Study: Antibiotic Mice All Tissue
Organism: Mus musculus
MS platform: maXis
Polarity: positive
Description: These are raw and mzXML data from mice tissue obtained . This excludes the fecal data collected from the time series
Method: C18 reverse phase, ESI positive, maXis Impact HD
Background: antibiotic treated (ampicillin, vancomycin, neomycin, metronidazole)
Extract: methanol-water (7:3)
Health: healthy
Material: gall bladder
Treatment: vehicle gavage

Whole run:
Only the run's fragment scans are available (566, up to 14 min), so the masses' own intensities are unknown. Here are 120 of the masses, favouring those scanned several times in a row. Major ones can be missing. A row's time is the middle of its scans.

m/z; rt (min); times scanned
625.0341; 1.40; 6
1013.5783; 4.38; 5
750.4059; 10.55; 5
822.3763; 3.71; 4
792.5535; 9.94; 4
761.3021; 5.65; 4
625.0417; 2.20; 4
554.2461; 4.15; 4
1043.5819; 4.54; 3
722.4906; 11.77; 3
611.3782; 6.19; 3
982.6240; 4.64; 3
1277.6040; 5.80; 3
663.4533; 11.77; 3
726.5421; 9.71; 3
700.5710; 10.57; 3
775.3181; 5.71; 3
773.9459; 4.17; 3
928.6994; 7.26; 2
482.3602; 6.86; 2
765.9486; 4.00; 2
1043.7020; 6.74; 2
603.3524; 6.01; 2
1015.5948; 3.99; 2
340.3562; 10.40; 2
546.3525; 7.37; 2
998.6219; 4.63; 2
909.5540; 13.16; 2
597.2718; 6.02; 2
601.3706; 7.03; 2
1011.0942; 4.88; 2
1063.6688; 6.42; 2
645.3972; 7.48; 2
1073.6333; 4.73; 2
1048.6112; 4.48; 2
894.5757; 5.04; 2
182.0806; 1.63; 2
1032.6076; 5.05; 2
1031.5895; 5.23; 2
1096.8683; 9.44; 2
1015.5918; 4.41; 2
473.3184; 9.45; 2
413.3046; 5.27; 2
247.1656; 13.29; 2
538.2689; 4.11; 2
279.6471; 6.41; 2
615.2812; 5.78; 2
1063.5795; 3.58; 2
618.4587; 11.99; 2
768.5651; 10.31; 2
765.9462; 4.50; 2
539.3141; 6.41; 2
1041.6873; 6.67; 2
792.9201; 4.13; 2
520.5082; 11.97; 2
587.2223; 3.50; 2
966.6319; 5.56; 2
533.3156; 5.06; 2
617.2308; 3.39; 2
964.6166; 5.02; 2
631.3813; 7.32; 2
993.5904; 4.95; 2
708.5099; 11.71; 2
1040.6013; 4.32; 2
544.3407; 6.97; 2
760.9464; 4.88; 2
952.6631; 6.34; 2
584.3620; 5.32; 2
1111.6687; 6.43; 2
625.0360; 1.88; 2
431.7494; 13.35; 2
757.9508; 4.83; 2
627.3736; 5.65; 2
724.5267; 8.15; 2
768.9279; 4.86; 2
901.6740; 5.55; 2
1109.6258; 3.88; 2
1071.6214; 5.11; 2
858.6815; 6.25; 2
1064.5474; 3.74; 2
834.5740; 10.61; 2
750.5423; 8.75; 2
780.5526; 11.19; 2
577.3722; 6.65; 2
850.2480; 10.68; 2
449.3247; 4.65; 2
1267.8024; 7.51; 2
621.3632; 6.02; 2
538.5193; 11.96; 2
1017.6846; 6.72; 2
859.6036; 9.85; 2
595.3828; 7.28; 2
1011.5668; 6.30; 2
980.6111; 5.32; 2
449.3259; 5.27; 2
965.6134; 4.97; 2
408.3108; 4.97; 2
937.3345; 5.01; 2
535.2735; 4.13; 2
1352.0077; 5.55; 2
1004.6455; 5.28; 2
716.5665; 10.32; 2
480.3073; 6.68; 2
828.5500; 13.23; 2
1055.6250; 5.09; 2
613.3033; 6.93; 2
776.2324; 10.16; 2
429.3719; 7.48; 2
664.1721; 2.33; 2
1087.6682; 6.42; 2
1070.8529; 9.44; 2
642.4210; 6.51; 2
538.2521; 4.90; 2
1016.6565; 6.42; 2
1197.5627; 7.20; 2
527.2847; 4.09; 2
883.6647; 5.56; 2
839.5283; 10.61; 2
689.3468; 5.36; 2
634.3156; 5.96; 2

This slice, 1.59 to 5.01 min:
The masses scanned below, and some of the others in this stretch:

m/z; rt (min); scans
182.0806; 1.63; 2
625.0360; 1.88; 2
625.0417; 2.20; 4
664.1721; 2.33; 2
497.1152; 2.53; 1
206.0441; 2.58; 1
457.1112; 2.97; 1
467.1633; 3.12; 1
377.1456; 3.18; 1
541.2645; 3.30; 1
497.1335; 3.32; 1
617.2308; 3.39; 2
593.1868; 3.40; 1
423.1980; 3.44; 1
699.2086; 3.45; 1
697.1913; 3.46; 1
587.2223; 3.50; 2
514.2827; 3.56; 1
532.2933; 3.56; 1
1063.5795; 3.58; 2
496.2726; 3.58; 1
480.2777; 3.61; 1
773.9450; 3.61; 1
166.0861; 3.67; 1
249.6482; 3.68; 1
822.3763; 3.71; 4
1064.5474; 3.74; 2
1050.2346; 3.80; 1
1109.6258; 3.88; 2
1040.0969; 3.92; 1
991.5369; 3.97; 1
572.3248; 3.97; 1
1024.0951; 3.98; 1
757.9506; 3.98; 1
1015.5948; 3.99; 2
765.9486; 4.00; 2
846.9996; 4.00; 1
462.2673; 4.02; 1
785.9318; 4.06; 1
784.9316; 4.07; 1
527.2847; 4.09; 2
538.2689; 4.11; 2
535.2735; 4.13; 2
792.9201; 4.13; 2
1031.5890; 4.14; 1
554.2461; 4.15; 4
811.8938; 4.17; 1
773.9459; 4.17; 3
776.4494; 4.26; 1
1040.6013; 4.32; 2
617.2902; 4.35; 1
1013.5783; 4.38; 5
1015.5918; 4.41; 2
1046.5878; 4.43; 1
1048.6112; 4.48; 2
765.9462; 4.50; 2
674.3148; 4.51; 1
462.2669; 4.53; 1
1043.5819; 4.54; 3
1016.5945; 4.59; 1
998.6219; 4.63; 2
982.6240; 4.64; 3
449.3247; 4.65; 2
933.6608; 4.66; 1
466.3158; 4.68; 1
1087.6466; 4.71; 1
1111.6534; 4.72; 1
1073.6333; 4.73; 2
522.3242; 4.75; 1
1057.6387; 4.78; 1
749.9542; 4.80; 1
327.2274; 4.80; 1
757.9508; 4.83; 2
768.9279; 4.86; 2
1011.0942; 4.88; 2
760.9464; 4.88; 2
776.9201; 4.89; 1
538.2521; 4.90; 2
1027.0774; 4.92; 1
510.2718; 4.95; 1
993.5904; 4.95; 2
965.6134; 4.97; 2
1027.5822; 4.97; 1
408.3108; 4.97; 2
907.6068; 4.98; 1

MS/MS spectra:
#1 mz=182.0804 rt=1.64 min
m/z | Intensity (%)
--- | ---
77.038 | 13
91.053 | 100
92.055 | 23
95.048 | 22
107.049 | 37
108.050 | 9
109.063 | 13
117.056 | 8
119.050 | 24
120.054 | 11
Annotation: Ion formula probably C9H12NO3+. May be an in-source fragment.

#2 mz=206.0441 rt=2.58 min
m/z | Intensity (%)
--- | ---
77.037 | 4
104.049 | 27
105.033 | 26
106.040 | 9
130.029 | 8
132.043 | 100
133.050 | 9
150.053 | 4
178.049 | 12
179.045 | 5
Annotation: [M+H]+, C10H7NO4, O=C(O)c1cc(O)c2cccc(O)c2n1, xanthurenic acid [level 2].
Peak formulas, by exact mass:
  178.049 = C9H8NO3+ (CO lost)
  132.043 = C8H6NO+ (C2H2O3 lost)
  105.033 = C7H5O+
  104.049 = C7H6N+

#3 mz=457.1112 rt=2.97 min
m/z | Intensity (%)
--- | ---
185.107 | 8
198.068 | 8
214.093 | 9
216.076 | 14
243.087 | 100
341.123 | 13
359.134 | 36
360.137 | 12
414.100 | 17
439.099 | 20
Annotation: [M+H]+ of C17H21N4O9P, probably flavin mononucleotide, Cc1cc2nc3c(O)nc(=O)nc-3n(CC(O)C(O)C(O)COP(=O)(O)O)c2cc1C.
Peak formulas, by exact mass:
  439.099 = C17H20N4O8P+ (H2O lost)
  359.134 = C17H19N4O5+ (*CC(O)C(O)C(O)Cn1c2nc(=O)nc(O)c-2nc2cc(C)c(C)cc21)
  243.087 = C12H11N4O2+ (*n1c2nc(=O)nc(O)c-2nc2cc(C)c(C)cc21)
  216.076 = C11H10N3O2+
  185.107 = C12H13N2+
Possible structures for C17H21N4O9P [M+H]+ (probability):
  flavin mononucleotide, Cc1cc2nc3c(O)nc(=O)nc-3n(CC(O)C(O)C(O)COP(=O)(O)O)c2cc1C: 0.79
  Cc1cc2nc3c(=O)[nH]c(=O)nc-3n(CC(O)C(O)C(CO)OP(=O)(O)O)c2cc1C: 0.08
  Cc1ccc2c(nc3c(=O)[nH]c(=O)nc-3n2CC(O)C(O)C(O)COP(=O)(O)O)c1C: 0.04
  Cc1cc2nc3c(=O)[nH]c(=O)nc-3n(CC(O)C(OP(=O)(O)O)C(O)CO)c2cc1C: 0.04
  not listed: 0.05

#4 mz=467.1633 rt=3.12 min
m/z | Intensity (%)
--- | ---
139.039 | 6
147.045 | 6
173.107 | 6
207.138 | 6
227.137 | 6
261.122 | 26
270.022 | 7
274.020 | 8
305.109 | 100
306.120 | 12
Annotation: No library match. Formula: undetermined. Neutral losses: C6H10O5 to 305.109. By mass alone: 173.107 C11H13N2+, 139.039 C7H7O3+.

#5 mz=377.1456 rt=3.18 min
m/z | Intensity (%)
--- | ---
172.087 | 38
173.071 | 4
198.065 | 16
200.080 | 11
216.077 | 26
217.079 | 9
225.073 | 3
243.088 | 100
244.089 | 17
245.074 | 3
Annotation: [M+H]+ of C17H20N4O6. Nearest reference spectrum Riboflavin, Cc1cc2nc3c(=O)[nH]c(=O)nc-3n(CC(O)C(O)C(O)CO)c2cc1C; the fit is partial, so an isomer is as likely.
Peak formulas, by exact mass:
  243.088 = C12H11N4O2+
  200.080 = C11H10N3O+
  198.065 = C11H8N3O+
  172.087 = C10H10N3+

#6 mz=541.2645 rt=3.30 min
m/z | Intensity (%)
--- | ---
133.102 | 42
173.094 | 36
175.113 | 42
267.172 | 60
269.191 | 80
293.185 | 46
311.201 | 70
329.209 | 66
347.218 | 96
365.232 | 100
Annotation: Ion formula C27H41O11+; adduct and structure open.

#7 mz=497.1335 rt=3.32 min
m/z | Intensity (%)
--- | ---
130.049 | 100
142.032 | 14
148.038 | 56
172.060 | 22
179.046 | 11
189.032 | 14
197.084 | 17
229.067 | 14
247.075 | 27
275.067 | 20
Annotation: Ion C20H25N4O9S+, likely [M+H]+ of C20H24N4O9S; structure open.
Peak formulas, by exact mass:
  275.067 = C13H11N2O5+
  197.084 = C7H17O4S+
  179.046 = C8H7N2O3+
  172.060 = C7H10NO4+
  148.038 = C8H6NO2+
  142.032 = C6H8NOS+
  130.049 = C5H8NO3+
Possible structures for C20H24N4O9S [M+H]+ (probability):
  CC(=O)NC(CCC(=O)NC(CSC(=O)c1ccccc1NC=O)C(=O)NCC(=O)O)C(=O)O (in silico): 0.10
  not listed: 0.90

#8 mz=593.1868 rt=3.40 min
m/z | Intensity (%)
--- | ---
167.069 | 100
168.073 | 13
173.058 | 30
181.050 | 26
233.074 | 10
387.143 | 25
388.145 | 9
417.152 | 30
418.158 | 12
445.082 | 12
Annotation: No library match. Formula: undetermined. Neutral losses: C6H8O6 to 417.152.

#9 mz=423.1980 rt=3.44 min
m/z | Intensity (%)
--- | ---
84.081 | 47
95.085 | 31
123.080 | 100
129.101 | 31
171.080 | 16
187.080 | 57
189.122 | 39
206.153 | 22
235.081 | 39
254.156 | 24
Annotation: Ion C18H35N2O5S2+, likely [M+H]+ of C18H34N2O5S2; structure open.
Peak formulas, by exact mass:
  254.156 = C14H24NOS+
  235.081 = C10H19O2S2+
  206.153 = C13H20NO+
  189.122 = C8H17N2O3+
  171.080 = C12H11O+
  129.101 = C6H13N2O+
  123.080 = C8H11O+
  95.085 = C7H11+
  84.081 = C5H10N+

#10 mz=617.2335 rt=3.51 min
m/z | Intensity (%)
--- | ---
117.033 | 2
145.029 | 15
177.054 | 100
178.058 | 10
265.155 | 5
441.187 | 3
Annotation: Ion formula C30H37N2O12+; adduct and structure open.
Peak formulas, by exact mass:
  177.054 = C10H9O3+
  145.029 = C9H5O2+

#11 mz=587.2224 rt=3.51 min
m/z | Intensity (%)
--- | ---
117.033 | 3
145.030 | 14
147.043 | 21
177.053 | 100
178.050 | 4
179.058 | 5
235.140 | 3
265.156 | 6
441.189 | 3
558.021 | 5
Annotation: Ion C29H35N2O11+, likely [M+H]+ of C29H34N2O11; structure open.
Peak formulas, by exact mass:
  177.053 = C10H9O3+
  147.043 = C9H7O2+

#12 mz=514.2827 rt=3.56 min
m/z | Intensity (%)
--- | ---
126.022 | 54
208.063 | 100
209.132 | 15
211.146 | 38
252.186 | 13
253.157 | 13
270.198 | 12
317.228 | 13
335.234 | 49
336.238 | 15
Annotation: Ion formula C26H44NO7S+; adduct and structure open. Likely class: Steroids and steroid derivatives.
Peak formulas, by exact mass:
  317.228 = C21H33S+
  270.198 = C19H26O+•
  253.157 = C18H21O+
  252.186 = C19H24+•
  209.132 = C16H17+
  208.063 = C7H14NO4S+
  126.022 = C2H8NO3S+

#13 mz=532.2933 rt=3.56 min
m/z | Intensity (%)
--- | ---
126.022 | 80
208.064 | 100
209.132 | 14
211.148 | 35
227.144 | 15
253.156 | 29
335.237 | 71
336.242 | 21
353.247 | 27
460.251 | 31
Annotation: Ion C26H46NO8S+, likely [M+H]+ of C26H45NO8S; structure open.
Peak formulas, by exact mass:
  460.251 = C26H38NO4S+
  353.247 = C24H33O2+
  335.237 = C24H31O+
  211.148 = C16H19+
  209.132 = C16H17+
  208.064 = C7H14NO4S+
  126.022 = C2H8NO3S+
Possible structures for C26H45NO8S [M+H]+ (probability):
  CC(CCC(=O)NCCS(=O)(=O)O)C1CCC2(O)C3C(O)CC4CC(O)CC(O)C4(C)C3CCC12C: 0.04
  CC(CCC(=O)NCCS(=O)(=O)O)C1CCC2C3C(O)C(O)C4CC(O)CCC4(C)C3CC(O)C12C (in silico): 0.03
  CC(CCC(=O)NCCS(=O)(=O)O)C1C(O)CC2C3C(O)C(O)C4CC(O)CCC4(C)C3CCC21C (in silico): 0.03
  not listed: 0.90

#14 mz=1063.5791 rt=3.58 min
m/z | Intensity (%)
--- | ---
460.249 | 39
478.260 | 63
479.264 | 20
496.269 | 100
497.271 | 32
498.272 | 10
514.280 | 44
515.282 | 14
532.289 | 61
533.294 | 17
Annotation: Elutes with scan 13, and together they fit one molecule, C26H45NO8S, as [M+H]+ there and [2M+H]+ here. So this ion is probably C52H91N2O16S2+.

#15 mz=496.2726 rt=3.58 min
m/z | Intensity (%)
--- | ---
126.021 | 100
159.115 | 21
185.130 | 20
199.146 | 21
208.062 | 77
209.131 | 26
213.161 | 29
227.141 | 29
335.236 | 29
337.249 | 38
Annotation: Appears at about the same time as scan 13, and the two masses fit one molecule, C26H45NO8S, as [M+H]+ there and [M+H-2H2O]+ here. That would make the ion C26H42NO6S+.
Peak formulas, by exact mass:
  335.236 = C24H31O+
  209.131 = C16H17+
  208.062 = C7H14NO4S+
  126.021 = C2H8NO3S+
Possible structures (probability):
  CC(CCC(=O)NCCS(=O)(=O)O)C1CCC2C3=CCC4CC(O)CCC4(C)C3=CC(O)C21C as [M+H]+ (in silico): 0.10
  CC(CCC(=O)NCCS(=O)(=O)O)C1CCC2C3C(O)CC4CC(=O)CCC4(C)C3CC(O)C12C as [M+H-H2O]+: 0.09
  not listed: 0.81

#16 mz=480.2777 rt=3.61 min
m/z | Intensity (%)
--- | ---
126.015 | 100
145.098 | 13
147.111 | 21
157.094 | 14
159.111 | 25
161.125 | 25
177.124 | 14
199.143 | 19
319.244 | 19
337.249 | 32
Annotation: Ion formula C26H42NO5S+; adduct and structure open. Some main peaks are unassigned, so the spectrum may be mixed.

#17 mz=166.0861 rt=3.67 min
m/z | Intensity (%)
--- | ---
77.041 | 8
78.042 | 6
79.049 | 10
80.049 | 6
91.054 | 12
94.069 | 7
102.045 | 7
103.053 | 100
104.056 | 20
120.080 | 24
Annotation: Ion formula probably C9H12NO2+. May be an in-source fragment.
Peak formulas, by exact mass:
  120.080 = C8H10N+ (CH2O2 lost)
  103.053 = C8H7+ (CH5NO2 lost)
  91.054 = C7H7+ (C2H5NO2 lost)
  80.049 = C5H6N+ (C4H6O2 lost)

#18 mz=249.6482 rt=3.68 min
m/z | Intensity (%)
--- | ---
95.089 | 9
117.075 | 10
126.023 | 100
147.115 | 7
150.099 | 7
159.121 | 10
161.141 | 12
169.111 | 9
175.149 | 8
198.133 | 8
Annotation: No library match. Formula: undetermined.

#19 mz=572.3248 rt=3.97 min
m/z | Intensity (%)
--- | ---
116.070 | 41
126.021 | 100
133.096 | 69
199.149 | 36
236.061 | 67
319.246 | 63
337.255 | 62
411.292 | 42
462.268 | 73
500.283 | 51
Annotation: Ion formula probably C29H50NO8S+.
Peak formulas, by exact mass:
  500.283 = C29H42NO4S+
  462.268 = C26H40NO4S+
  411.292 = C24H43O3S+
  337.255 = C21H37OS+
  126.021 = C2H8NO3S+
  116.070 = C5H10NO2+

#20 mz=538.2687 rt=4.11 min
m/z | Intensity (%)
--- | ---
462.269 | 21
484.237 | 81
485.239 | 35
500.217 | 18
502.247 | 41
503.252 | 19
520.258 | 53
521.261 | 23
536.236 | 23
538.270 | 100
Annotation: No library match. Formula: undetermined. Neutral losses: H2O to 520.258, 2 H2O to 502.247, 3 H2O to 484.237.

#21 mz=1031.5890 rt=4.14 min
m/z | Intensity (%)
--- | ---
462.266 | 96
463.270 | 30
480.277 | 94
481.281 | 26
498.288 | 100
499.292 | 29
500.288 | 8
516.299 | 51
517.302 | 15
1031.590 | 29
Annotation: Ion formula C52H91N2O14S2+; adduct and structure open.
Peak formulas, by exact mass:
  1031.590 = C52H91N2O14S2+ (precursor)
  500.288 = C22H46NO9S+

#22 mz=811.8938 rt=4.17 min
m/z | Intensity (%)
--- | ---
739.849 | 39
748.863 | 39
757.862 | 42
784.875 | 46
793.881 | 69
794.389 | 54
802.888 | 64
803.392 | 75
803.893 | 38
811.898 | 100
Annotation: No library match. Formula: undetermined. Neutral losses: H2O to 793.881, 3 H2O to 757.862.

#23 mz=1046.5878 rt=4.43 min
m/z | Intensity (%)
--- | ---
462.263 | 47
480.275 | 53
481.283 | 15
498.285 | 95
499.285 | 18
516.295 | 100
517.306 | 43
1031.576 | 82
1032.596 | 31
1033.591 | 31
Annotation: Ion formula probably C52H88NO20+.
Peak formulas, by exact mass:
  517.306 = C37H41O2+
  516.295 = C29H42NO7+
  498.285 = C29H40NO6+
  481.283 = C29H39NO5+•
  480.275 = C29H38NO5+
  462.263 = C29H36NO4+

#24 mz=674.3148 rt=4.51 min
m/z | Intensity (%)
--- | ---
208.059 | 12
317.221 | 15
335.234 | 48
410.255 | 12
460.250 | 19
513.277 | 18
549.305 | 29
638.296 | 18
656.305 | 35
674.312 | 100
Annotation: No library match. Formula: undetermined. Neutral losses: H2O to 656.305.

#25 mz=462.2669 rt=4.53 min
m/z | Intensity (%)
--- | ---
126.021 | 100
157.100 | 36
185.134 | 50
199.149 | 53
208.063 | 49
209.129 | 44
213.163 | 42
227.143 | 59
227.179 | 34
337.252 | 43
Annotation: Ion formula probably C26H40NO4S+.
Peak formulas, by exact mass:
  337.252 = C24H33O+
  227.179 = C17H23+
  227.143 = C16H19O+
  213.163 = C16H21+
  208.063 = C7H14NO4S+
  157.100 = C12H13+
  126.021 = C2H8NO3S+

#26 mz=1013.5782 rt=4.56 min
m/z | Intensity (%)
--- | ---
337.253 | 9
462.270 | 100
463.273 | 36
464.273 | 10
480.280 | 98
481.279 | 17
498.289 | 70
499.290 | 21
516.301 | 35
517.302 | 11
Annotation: Ion formula probably C52H89N2O13S2+. This ion alone may not settle the call.
Peak formulas, by exact mass:
  337.253 = C24H33O+

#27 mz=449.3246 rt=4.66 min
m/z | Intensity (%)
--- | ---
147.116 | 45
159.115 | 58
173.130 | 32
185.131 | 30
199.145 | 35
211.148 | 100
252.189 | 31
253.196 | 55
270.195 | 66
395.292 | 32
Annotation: Ion formula C27H45O5+; adduct and structure open.

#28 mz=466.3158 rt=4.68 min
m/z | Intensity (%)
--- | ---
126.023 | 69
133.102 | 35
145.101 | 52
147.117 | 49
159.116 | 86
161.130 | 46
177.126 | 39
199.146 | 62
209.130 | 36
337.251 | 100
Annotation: [M+H]+ of C26H43NO6: glycohyocholic acid, CC(CCC(=O)NCC(=O)O)C1CCC2C3C(O)C(O)C4CC(O)CCC4(C)C3CCC12C, or an isomer much like it.
Peak formulas, by exact mass:
  337.251 = C24H33O+
  177.126 = C12H17O+
  159.116 = C12H15+
  147.117 = C11H15+
  145.101 = C11H13+
Possible structures for C26H43NO6 [M+H]+ (probability):
  glycohyocholic acid, CC(CCC(=O)NCC(=O)O)C1CCC2C3C(O)C(O)C4CC(O)CCC4(C)C3CCC12C: 0.23
  CC(CCC(=O)NCC(=O)O)C1CCC2C3CC(O)C4CC(O)CCC4(C)C3CC(O)C12C: 0.10
  CC(CCC(=O)NCC(=O)O)C1CCC2C3(O)CCC4CC(O)CCC4(C)C3CC(O)C12C: 0.05
  CC12CCC3C(CCC4CCC(O)C(O)C43C)C1CCC2C(CO)CCC(=O)NCC(=O)O: 0.04
  CC(CCC(=O)NCC(=O)O)C1CCC2C3CC(O)C4(O)CC(O)CCC4(C)C3CCC12C: 0.04
  not listed: 0.54

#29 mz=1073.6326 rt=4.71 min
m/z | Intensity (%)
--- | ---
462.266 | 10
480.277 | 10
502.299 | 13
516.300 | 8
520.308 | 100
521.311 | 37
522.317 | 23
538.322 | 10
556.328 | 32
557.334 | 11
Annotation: Ion formula probably C50H97N4O16S2+. This ion alone may not settle the call. Some main peaks are unassigned, so the spectrum may be mixed.

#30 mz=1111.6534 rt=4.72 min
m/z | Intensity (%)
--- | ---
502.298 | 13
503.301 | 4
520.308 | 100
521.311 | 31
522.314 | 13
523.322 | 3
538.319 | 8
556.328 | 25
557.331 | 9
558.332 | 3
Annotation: Ion formula probably C58H99N2O14S2+. Some main peaks are unassigned, so the spectrum may be mixed.

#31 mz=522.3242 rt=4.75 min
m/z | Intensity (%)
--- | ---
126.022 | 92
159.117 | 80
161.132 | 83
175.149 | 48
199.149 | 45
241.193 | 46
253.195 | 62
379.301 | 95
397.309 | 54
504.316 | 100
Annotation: Ion formula C29H48NO5S+; adduct and structure open. Likely class: Steroids and steroid derivatives.
Peak formulas, by exact mass:
  397.309 = C27H41O2+
  379.301 = C24H43OS+
  253.195 = C19H25+
  241.193 = C18H25+
  161.132 = C12H17+
  159.117 = C12H15+
  126.022 = C2H8NO3S+

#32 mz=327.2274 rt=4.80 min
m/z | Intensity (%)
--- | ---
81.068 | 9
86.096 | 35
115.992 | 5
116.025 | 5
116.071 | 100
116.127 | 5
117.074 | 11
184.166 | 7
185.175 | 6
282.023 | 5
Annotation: Ion formula probably C17H31N2O4+.
Peak formulas, by exact mass:
  116.071 = C5H10NO2+
  86.096 = C5H12N+

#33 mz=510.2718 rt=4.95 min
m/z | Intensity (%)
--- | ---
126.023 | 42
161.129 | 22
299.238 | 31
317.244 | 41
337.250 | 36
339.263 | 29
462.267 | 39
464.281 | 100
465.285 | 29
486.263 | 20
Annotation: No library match. Formula: undetermined. Neutral losses: CH4S to 462.267.

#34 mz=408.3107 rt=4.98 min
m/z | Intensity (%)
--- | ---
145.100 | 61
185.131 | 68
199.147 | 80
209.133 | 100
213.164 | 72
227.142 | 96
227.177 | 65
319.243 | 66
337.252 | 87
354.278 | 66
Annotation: Ion formula C24H42NO4+; adduct and structure open.
Peak formulas, by exact mass:
  354.278 = C24H36NO+ (3 H2O lost)
  337.252 = C24H33O+
  213.164 = C16H21+
  209.133 = C16H17+
  199.147 = C15H19+
  145.100 = C11H13+

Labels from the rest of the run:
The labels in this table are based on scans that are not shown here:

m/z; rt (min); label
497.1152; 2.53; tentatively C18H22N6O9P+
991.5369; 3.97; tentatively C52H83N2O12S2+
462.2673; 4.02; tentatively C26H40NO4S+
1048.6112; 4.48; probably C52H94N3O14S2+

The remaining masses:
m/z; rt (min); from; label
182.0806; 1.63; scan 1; tentatively C9H12NO3+
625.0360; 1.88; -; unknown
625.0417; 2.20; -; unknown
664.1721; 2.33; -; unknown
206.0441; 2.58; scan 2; putatively xanthurenic acid, C10H7NO4 [M+H]+
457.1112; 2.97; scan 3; likely flavin mononucleotide, C17H21N4O9P [M+H]+
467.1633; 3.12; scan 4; unknown
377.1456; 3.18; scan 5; tentatively Riboflavin or an isomer, C17H20N4O6 [M+H]+
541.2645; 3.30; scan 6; probably C27H41O11+
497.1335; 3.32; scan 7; probably C20H24N4O9S [M+H]+
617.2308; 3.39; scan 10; C30H37N2O12+
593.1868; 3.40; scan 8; unknown
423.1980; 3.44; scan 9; probably C18H34N2O5S2 [M+H]+
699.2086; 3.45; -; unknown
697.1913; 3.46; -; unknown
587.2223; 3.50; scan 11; probably C29H34N2O11 [M+H]+
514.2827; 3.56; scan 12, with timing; probably [M+H-H2O]+ of the molecule that gives 532.2933 (C26H45NO8S)
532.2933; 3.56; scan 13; probably C26H45NO8S [M+H]+
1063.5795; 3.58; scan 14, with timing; probably [2M+H]+ of the molecule that gives 532.2933 (C26H45NO8S)
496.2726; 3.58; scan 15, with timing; probably [M+H-2H2O]+ of the molecule that gives 532.2933 (C26H45NO8S)
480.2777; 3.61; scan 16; probably C26H42NO5S+ (the spectrum may be mixed)
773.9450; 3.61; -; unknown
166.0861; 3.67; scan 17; tentatively C9H12NO2+
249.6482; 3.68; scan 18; unknown
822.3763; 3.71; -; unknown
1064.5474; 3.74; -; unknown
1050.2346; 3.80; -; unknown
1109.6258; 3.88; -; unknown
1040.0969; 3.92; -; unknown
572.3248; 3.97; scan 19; tentatively C29H50NO8S+
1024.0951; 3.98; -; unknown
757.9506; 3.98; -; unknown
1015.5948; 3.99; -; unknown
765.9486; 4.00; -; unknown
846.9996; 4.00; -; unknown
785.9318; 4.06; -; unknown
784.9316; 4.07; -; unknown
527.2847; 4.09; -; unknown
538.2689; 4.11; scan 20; unknown
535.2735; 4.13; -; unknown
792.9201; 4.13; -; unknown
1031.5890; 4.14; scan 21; C52H91N2O14S2+
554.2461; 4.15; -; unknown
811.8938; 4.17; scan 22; unknown
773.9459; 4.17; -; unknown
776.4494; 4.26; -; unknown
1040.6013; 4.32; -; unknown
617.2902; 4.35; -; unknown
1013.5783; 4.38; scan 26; tentatively C52H89N2O13S2+
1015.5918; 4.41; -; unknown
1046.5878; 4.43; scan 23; tentatively C52H88NO20+
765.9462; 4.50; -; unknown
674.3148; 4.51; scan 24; unknown
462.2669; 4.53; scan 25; tentatively C26H40NO4S+
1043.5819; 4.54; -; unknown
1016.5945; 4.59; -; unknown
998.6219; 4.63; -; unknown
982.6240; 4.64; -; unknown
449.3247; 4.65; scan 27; probably C27H45O5+
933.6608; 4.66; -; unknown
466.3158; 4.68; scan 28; glycohyocholic acid or an isomer, C26H43NO6 [M+H]+
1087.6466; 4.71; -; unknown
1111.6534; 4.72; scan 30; tentatively C58H99N2O14S2+ (the spectrum may be mixed)
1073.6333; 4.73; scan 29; tentatively C50H97N4O16S2+ (the spectrum may be mixed)
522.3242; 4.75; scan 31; C29H48NO5S+
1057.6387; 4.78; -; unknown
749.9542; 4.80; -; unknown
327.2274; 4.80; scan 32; tentatively C17H31N2O4+
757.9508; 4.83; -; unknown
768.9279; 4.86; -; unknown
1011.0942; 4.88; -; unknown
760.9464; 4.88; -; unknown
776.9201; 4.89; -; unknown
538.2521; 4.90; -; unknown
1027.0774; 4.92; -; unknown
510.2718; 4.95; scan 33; unknown
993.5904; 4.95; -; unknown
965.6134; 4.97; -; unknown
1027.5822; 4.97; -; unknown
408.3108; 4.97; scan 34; C24H42NO4+
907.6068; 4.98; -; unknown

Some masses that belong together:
- At 3.56 min, 4 masses probably come from one molecule, C26H45NO8S: 532.2933 [M+H]+, 514.2827 [M+H-H2O]+, 496.2726 [M+H-2H2O]+ and 1063.5795 [2M+H]+.